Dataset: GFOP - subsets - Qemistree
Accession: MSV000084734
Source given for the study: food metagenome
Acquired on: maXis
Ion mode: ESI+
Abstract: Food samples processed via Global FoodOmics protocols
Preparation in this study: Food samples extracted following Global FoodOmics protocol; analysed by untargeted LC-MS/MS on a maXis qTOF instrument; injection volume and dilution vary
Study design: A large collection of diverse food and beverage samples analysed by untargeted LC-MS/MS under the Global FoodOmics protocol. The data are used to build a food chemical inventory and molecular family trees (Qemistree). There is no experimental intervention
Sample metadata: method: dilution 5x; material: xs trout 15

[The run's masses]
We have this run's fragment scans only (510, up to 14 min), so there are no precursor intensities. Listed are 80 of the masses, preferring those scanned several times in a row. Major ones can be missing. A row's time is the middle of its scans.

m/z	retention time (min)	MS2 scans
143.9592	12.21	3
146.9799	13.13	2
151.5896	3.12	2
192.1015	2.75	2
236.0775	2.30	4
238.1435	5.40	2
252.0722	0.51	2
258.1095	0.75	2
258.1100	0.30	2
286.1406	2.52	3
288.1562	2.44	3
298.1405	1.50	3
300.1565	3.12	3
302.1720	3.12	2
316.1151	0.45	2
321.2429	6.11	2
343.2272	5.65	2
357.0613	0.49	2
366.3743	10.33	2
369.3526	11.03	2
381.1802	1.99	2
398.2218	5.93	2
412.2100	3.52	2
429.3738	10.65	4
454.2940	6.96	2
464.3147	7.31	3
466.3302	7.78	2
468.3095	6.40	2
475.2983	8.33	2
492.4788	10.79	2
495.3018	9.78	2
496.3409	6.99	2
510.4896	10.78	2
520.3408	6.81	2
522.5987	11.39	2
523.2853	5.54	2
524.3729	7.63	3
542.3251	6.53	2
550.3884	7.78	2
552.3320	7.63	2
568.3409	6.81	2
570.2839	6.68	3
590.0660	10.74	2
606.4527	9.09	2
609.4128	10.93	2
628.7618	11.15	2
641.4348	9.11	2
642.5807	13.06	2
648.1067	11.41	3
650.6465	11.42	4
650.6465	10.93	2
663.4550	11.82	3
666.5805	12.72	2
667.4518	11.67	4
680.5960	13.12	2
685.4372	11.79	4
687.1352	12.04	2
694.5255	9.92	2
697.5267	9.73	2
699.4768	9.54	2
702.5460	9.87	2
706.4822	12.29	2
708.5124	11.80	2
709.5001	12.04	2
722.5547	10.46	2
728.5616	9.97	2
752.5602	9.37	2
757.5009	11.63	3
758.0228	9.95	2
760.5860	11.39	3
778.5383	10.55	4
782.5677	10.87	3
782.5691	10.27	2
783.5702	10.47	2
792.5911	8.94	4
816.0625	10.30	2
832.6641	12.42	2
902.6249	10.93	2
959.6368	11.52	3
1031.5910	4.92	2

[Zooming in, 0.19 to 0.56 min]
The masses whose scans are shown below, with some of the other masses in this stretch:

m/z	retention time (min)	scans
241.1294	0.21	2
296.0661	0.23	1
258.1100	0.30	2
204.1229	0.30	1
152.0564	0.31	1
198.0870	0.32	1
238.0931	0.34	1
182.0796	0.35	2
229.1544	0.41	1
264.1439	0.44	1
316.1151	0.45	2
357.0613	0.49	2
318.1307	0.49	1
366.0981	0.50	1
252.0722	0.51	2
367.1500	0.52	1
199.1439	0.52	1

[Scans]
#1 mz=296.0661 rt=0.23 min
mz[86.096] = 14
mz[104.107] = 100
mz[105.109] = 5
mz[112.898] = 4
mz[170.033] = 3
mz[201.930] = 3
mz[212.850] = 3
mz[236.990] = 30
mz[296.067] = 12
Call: Glycero-3-phosphocholine, C[N+](C)(C)CCOP(=O)([O-])OCC(O)CO; C8H20NO6P, [M+K]+. No standard was run. Estimated probability 0.95. Class: Glycerophospholipids.
Annotated peaks:
296.067 C8H20KNO6P+ (precursor)
104.107 C5H14NO+ choline
86.096 C5H12N+
Possible structures for C8H20NO6P [M+K]+ (probability):
Glycero-3-phosphocholine, C[N+](C)(C)CCOP(=O)([O-])OCC(O)CO 0.95
not listed 0.05

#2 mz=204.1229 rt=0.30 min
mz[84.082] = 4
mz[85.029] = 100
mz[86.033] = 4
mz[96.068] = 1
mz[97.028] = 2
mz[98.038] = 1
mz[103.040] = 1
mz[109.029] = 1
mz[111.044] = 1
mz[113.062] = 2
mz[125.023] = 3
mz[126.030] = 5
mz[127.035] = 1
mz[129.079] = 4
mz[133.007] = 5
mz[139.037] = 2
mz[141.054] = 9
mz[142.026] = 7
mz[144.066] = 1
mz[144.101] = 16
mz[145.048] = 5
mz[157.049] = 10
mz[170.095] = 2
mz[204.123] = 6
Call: Ion formula C9H18NO4+; adduct and structure open. Estimated probability 1.00.
Annotated peaks:
204.123 C9H18NO4+ (precursor)
144.101 C7H14NO2+ loss of C2H4O2
141.054 C7H9O3+
85.029 C4H5O2+

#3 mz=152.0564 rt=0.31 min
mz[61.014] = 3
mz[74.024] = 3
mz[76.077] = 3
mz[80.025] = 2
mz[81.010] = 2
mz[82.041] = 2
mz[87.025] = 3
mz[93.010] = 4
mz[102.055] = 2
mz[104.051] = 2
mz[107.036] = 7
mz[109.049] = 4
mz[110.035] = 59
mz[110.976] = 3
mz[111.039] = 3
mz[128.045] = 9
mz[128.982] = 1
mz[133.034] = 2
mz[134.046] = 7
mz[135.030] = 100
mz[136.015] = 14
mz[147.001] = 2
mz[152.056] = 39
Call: [M+H]+, C5H5N5O, n1c(N)nc2nc[nH]c2c1O, guanine [level 2] Regioisomers cannot be ruled out by MS2. Class: Organoheterocyclic compounds / Imidazopyrimidines.
Annotated peaks:
152.056 C5H6N5O+ (precursor)
135.030 C5H3N4O+ loss of NH3
134.046 C5H4N5+ loss of H2O
110.035 C4H4N3O+ loss of CH2N2

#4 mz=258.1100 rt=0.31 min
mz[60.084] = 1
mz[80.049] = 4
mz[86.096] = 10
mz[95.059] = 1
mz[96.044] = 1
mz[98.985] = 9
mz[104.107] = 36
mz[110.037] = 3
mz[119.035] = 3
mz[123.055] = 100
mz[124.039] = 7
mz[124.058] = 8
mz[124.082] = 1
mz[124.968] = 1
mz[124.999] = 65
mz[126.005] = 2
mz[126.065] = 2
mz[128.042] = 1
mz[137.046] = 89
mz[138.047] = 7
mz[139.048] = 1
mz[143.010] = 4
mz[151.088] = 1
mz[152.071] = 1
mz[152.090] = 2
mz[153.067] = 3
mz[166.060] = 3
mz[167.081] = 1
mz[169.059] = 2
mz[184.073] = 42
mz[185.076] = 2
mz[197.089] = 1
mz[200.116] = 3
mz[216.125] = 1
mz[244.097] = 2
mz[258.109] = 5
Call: Appears at about the same time as scan 1, and together they fit one molecule, C8H20NO6P, as [M+K]+ there and [M+H]+ here. The ion is then C8H21NO6P+.

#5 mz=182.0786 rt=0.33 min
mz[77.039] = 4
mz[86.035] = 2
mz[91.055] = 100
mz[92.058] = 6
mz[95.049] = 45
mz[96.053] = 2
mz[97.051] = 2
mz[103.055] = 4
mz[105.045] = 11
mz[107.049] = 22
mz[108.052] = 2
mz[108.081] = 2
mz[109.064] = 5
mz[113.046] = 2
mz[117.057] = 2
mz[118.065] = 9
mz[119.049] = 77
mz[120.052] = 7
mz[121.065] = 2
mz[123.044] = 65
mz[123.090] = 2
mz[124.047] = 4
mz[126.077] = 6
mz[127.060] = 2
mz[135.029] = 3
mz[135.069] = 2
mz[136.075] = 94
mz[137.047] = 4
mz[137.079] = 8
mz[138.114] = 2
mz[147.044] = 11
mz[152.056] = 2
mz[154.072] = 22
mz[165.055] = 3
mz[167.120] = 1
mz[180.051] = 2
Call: Ion formula probably C7H13NNaO3+. This ion alone may not settle the call. Estimated probability 0.81.
Annotated peaks:
123.044 C7H7O2+
109.064 C7H9O+
107.049 C7H7O+
95.049 C6H7O+
91.055 C7H7+

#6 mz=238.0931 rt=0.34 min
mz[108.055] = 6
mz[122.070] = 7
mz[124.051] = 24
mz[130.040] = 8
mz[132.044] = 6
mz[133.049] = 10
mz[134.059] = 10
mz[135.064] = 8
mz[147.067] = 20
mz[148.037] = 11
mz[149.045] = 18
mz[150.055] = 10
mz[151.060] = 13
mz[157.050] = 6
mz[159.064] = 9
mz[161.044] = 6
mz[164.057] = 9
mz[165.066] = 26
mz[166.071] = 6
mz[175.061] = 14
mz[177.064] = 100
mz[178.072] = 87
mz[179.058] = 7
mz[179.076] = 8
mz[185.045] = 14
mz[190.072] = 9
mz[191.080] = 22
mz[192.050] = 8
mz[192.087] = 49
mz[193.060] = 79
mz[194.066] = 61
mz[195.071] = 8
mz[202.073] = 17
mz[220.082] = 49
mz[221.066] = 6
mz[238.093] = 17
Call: Likely formula C9H11N5O3 ([M+H]+, ion C9H12N5O3+). Estimated probability 0.99.
Annotated peaks:
238.093 C9H12N5O3+ (precursor)
220.082 C9H10N5O2+ loss of H2O
202.073 C9H8N5O+ loss of 2 H2O
194.066 C7H8N5O2+ loss of C2H4O
192.087 C8H10N5O+ loss of CH2O2
191.080 C8H9N5O+•
190.072 C8H8N5O+ loss of CH4O2
185.045 C9H5N4O+ loss of 2 H2O + NH3
178.072 C7H8N5O+ loss of C2H4O2
177.064 C7H7N5O+•
175.061 C8H7N4O+ loss of CH5NO2
165.066 C8H9N2O2+ loss of CH3N3O
164.057 C6H6N5O+ loss of C3H6O2
157.050 C8H5N4+
149.045 C6H5N4O+ loss of C3H7NO2
147.067 C7H7N4+ loss of C2H5NO3
130.040 C7H4N3+
124.051 C5H6N3O+
122.070 C6H8N3+
Possible structures for C9H11N5O3 [M+H]+ (probability):
Biopterin, CC(O)C(O)c1cnc2[nH]c(=N)nc(O)c2n1 0.20
7-[(1R,2S)-1,2-dihydroxypropyl]-2-imino-4aH-pteridin-4-one, CC(O)C(O)C1=NC2=NC(=N)NC(=O)C2N=C1 0.17
not listed 0.63

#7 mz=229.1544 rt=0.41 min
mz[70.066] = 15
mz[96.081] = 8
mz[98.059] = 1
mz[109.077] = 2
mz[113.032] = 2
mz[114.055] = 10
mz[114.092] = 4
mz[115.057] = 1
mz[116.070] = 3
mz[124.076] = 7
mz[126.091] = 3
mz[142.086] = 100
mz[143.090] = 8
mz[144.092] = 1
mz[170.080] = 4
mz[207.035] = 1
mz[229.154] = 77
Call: [M]+ of C11H21N2O3; best candidate, uncertain: Tmap, CC(C(=O)N1CCCC1C(=O)[O-])[N+](C)(C)C. Estimated probability 0.69.
Annotated peaks:
229.154 C11H21N2O3+ (precursor)
142.086 C7H12NO2+ loss of C4H9NO
124.076 C7H10NO+
114.092 C6H12NO+
114.055 C5H8NO2+
96.081 C6H10N+
70.066 C4H8N+
Possible structures (probability):
Tmap, CC(C(=O)N1CCCC1C(=O)[O-])[N+](C)(C)C as [M]+ 0.69
C[N+](C)(C)CCC(=O)N1CCCC1C(=O)O as [M]+ (in silico) 0.03
not listed 0.28

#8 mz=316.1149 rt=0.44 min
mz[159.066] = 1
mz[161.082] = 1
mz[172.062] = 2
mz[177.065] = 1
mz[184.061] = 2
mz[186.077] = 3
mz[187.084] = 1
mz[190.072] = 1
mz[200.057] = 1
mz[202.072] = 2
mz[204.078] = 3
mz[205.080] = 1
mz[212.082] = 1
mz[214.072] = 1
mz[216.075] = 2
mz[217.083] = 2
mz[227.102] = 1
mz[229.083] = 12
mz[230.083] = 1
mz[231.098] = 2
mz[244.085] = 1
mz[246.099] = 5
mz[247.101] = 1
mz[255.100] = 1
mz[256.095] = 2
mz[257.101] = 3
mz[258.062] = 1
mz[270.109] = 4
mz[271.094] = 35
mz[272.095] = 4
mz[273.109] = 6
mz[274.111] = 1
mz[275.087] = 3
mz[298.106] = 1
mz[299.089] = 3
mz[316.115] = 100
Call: Neutral losses: HNCO to 273.109, CH3NO to 271.094, CH2O2 to 270.109. Candidate ion formulas, none certain: C12H18N3O7+ 0.64; C13H22N3O2S2+ 0.28. The first would be C12H17N3O7 as [M+H]+. Assuming C12H18N3O7+: fragment formulas: 299.089 C12H15N2O7+, 275.087 C10H15N2O7+, 273.109 C11H17N2O6+, 271.094 C11H15N2O6+, 270.109 C11H16N3O5+, 231.098 C9H15N2O5+, 229.083 C9H13N2O5+, 217.083 C8H13N2O5+, 204.078 C10H10N3O2+, 186.077 C8H12NO4+, 184.061 C8H10NO4+. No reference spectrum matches.

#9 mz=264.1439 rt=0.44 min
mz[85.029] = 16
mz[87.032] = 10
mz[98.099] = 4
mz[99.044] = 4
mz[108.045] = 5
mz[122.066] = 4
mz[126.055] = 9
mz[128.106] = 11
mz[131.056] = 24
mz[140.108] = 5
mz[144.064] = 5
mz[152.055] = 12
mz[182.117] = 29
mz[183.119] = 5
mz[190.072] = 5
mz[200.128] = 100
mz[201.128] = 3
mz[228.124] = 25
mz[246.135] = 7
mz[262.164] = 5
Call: Likely formula C11H21NO6 ([M+H]+, ion C11H22NO6+). Estimated probability 0.97. Class: Carboxylic acids and derivatives.
Annotated peaks:
228.124 C11H18NO4+ loss of 2 H2O
200.128 C10H18NO3+ loss of CH2O2 + H2O
190.072 C7H12NO5+ loss of C4H10O
182.117 C10H16NO2+
152.055 C4H10NO5+
140.108 C8H14NO+
126.055 C6H8NO2+
108.045 C6H6NO+
85.029 C4H5O2+
Possible structures for C11H21NO6 [M+H]+ (probability):
CC(C)CC(NCC(=O)C(O)C(O)CO)C(=O)O 0.19
CC(C)CC(NCC1(O)OCC(O)C1O)C(=O)O (in silico) 0.16
not listed 0.65

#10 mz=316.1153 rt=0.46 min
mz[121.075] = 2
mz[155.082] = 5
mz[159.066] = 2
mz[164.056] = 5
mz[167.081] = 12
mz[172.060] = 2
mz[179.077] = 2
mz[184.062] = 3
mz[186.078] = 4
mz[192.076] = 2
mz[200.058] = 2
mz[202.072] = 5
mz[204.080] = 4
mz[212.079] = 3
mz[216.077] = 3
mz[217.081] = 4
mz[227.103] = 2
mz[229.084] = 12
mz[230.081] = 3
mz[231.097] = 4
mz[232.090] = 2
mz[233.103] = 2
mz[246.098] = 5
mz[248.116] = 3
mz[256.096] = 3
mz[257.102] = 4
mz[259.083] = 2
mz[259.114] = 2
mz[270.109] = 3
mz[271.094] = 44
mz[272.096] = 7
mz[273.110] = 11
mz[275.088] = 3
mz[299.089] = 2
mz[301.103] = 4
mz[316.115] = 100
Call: Neutral losses: HNCO to 273.110, CH3NO to 271.094. Candidate ion formulas, none certain: C13H22N3O2S2+ 0.57; C12H18N3O7+ 0.41. The first would be C13H21N3O2S2 as [M+H]+. Assuming C13H22N3O2S2+: assigned ions: 299.089 C13H19N2O2S2+, 275.088 C11H19N2O2S2+, 273.110 C12H21N2OS2+, 271.094 C12H19N2OS2+, 270.109 C12H20N3S2+, 259.083 C12H19O2S2+, 246.098 C11H20NOS2+, 231.097 C10H19N2S2+, 229.084 C10H17N2S2+, 204.080 C7H14N3O2S+, 202.072 C9H16NS2+, 167.081 C8H11N2O2+, 164.056 C6H14NS2+, 155.082 C7H11N2O2+. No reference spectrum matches.

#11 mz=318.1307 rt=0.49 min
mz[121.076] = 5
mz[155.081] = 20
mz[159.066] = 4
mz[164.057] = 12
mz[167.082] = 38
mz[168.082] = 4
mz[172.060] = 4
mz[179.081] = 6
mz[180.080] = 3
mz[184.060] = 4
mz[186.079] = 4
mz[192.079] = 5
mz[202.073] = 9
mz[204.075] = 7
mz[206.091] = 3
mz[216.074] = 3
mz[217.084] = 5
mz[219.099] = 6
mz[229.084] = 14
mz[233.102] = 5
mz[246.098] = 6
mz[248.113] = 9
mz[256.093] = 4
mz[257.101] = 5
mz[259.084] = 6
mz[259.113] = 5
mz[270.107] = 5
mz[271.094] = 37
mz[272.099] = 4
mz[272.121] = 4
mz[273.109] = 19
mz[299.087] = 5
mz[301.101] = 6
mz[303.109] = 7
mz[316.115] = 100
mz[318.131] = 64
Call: Neutral losses: CH3NO to 273.109. By mass alone: 167.082 C8H11N2O2+. Candidate ion formulas, none certain: C13H24N3O2S2+ 0.50; C12H20N3O7+ 0.49. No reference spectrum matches.

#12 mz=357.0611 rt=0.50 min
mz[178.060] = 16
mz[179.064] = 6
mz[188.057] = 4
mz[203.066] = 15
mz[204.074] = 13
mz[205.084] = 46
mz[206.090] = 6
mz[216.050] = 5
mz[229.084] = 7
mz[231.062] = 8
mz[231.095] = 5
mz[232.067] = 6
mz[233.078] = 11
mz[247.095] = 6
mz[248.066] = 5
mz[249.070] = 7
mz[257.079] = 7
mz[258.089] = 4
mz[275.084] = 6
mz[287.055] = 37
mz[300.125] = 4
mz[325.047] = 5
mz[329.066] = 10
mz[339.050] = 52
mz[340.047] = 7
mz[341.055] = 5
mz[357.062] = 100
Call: Neutral losses: H2O to 339.050, CO to 329.066. Candidate ion formulas, none certain: C15H13F3N2O3P+ 0.73. The first would be C15H12F3N2O3P as [M+H]+. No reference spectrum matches.

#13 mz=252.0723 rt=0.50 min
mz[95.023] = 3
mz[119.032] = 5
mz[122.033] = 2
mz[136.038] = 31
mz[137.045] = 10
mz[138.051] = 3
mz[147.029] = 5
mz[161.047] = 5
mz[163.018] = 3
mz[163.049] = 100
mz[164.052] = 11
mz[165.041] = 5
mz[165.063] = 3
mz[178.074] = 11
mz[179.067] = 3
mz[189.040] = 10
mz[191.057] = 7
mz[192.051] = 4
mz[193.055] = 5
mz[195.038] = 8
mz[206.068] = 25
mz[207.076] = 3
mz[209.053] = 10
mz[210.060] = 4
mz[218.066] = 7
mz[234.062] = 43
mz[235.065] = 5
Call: Neutral losses: H2O to 234.062. Formula: undetermined. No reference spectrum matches.

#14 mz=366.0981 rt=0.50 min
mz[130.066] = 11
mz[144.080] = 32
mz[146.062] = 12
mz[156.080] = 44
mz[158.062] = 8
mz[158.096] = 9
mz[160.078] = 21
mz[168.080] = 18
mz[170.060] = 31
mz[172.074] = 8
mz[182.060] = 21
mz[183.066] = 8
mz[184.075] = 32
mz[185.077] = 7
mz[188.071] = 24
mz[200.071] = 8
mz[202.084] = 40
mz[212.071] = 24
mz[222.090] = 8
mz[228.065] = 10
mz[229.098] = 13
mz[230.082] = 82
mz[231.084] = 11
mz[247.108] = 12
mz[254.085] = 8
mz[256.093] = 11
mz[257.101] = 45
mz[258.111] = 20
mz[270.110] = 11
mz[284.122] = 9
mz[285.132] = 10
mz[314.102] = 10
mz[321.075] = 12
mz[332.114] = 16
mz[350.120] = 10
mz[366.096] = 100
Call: Neutral losses: CH3NO to 321.075. By mass alone: 158.096 C11H12N+, 144.080 C10H10N+, 130.066 C9H8N+. Formula: undetermined. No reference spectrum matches.

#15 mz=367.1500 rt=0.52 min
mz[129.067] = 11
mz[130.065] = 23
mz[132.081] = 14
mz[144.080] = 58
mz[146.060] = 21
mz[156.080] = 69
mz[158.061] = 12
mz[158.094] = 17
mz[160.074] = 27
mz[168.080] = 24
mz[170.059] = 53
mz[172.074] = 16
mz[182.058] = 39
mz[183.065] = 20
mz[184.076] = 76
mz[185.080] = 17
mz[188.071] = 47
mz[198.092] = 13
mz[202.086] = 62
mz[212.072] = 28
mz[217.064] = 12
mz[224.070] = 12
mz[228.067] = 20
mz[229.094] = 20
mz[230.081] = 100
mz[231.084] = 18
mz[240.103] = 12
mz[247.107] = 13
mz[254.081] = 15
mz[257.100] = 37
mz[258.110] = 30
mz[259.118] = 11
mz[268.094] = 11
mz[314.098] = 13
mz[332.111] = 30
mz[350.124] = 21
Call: The ion at 184.076 would be the monomer if this is a proton-bound dimer. Neutral losses: NH3 to 350.124. By mass alone: 144.080 C10H10N+, 132.081 C9H10N+, 130.065 C9H8N+. Possible markers: 130.065 (indole methylene). Formula: undetermined. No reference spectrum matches.

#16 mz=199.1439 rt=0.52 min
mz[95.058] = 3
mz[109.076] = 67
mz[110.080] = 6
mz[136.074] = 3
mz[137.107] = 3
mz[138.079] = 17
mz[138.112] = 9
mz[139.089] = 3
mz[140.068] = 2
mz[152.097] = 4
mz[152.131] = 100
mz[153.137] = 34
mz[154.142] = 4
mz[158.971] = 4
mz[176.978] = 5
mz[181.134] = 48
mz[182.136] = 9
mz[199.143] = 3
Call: Likely formula C10H18N2O2 ([M+H]+, ion C10H19N2O2+). Estimated probability 0.71.
Annotated peaks:
199.143 C10H19N2O2+ (precursor)
181.134 C10H17N2O+ loss of H2O
138.079 C7H10N2O+•
109.076 C6H9N2+ loss of C4H10O2

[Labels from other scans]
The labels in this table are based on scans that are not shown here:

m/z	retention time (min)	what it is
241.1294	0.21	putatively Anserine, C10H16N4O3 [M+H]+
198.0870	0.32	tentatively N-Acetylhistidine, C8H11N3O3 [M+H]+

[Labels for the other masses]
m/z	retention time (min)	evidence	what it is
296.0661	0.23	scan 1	Glycero-3-phosphocholine, C8H20NO6P [M+K]+
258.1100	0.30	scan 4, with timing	probably [M+H]+ of the molecule that gives 296.0661 (Glycero-3-phosphocholine)
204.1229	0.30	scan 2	C9H18NO4+
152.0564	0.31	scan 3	putatively guanine, C5H5N5O [M+H]+
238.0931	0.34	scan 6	probably C9H11N5O3 [M+H]+
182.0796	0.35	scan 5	tentatively C7H13NNaO3+
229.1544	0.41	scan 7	tentatively Tmap, C11H21N2O3 [M]+
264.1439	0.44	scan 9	probably C11H21NO6 [M+H]+
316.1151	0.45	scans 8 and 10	unlabelled
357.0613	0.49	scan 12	unlabelled
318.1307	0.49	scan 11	unlabelled
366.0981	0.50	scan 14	unlabelled
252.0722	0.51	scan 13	unlabelled
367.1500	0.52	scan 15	unlabelled
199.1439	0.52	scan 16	probably C10H18N2O2 [M+H]+

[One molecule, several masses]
- At 0.23 min, 2 masses probably come from one molecule, Glycero-3-phosphocholine (C8H20NO6P): 296.0661 [M+K]+ and 258.1100 [M+H]+.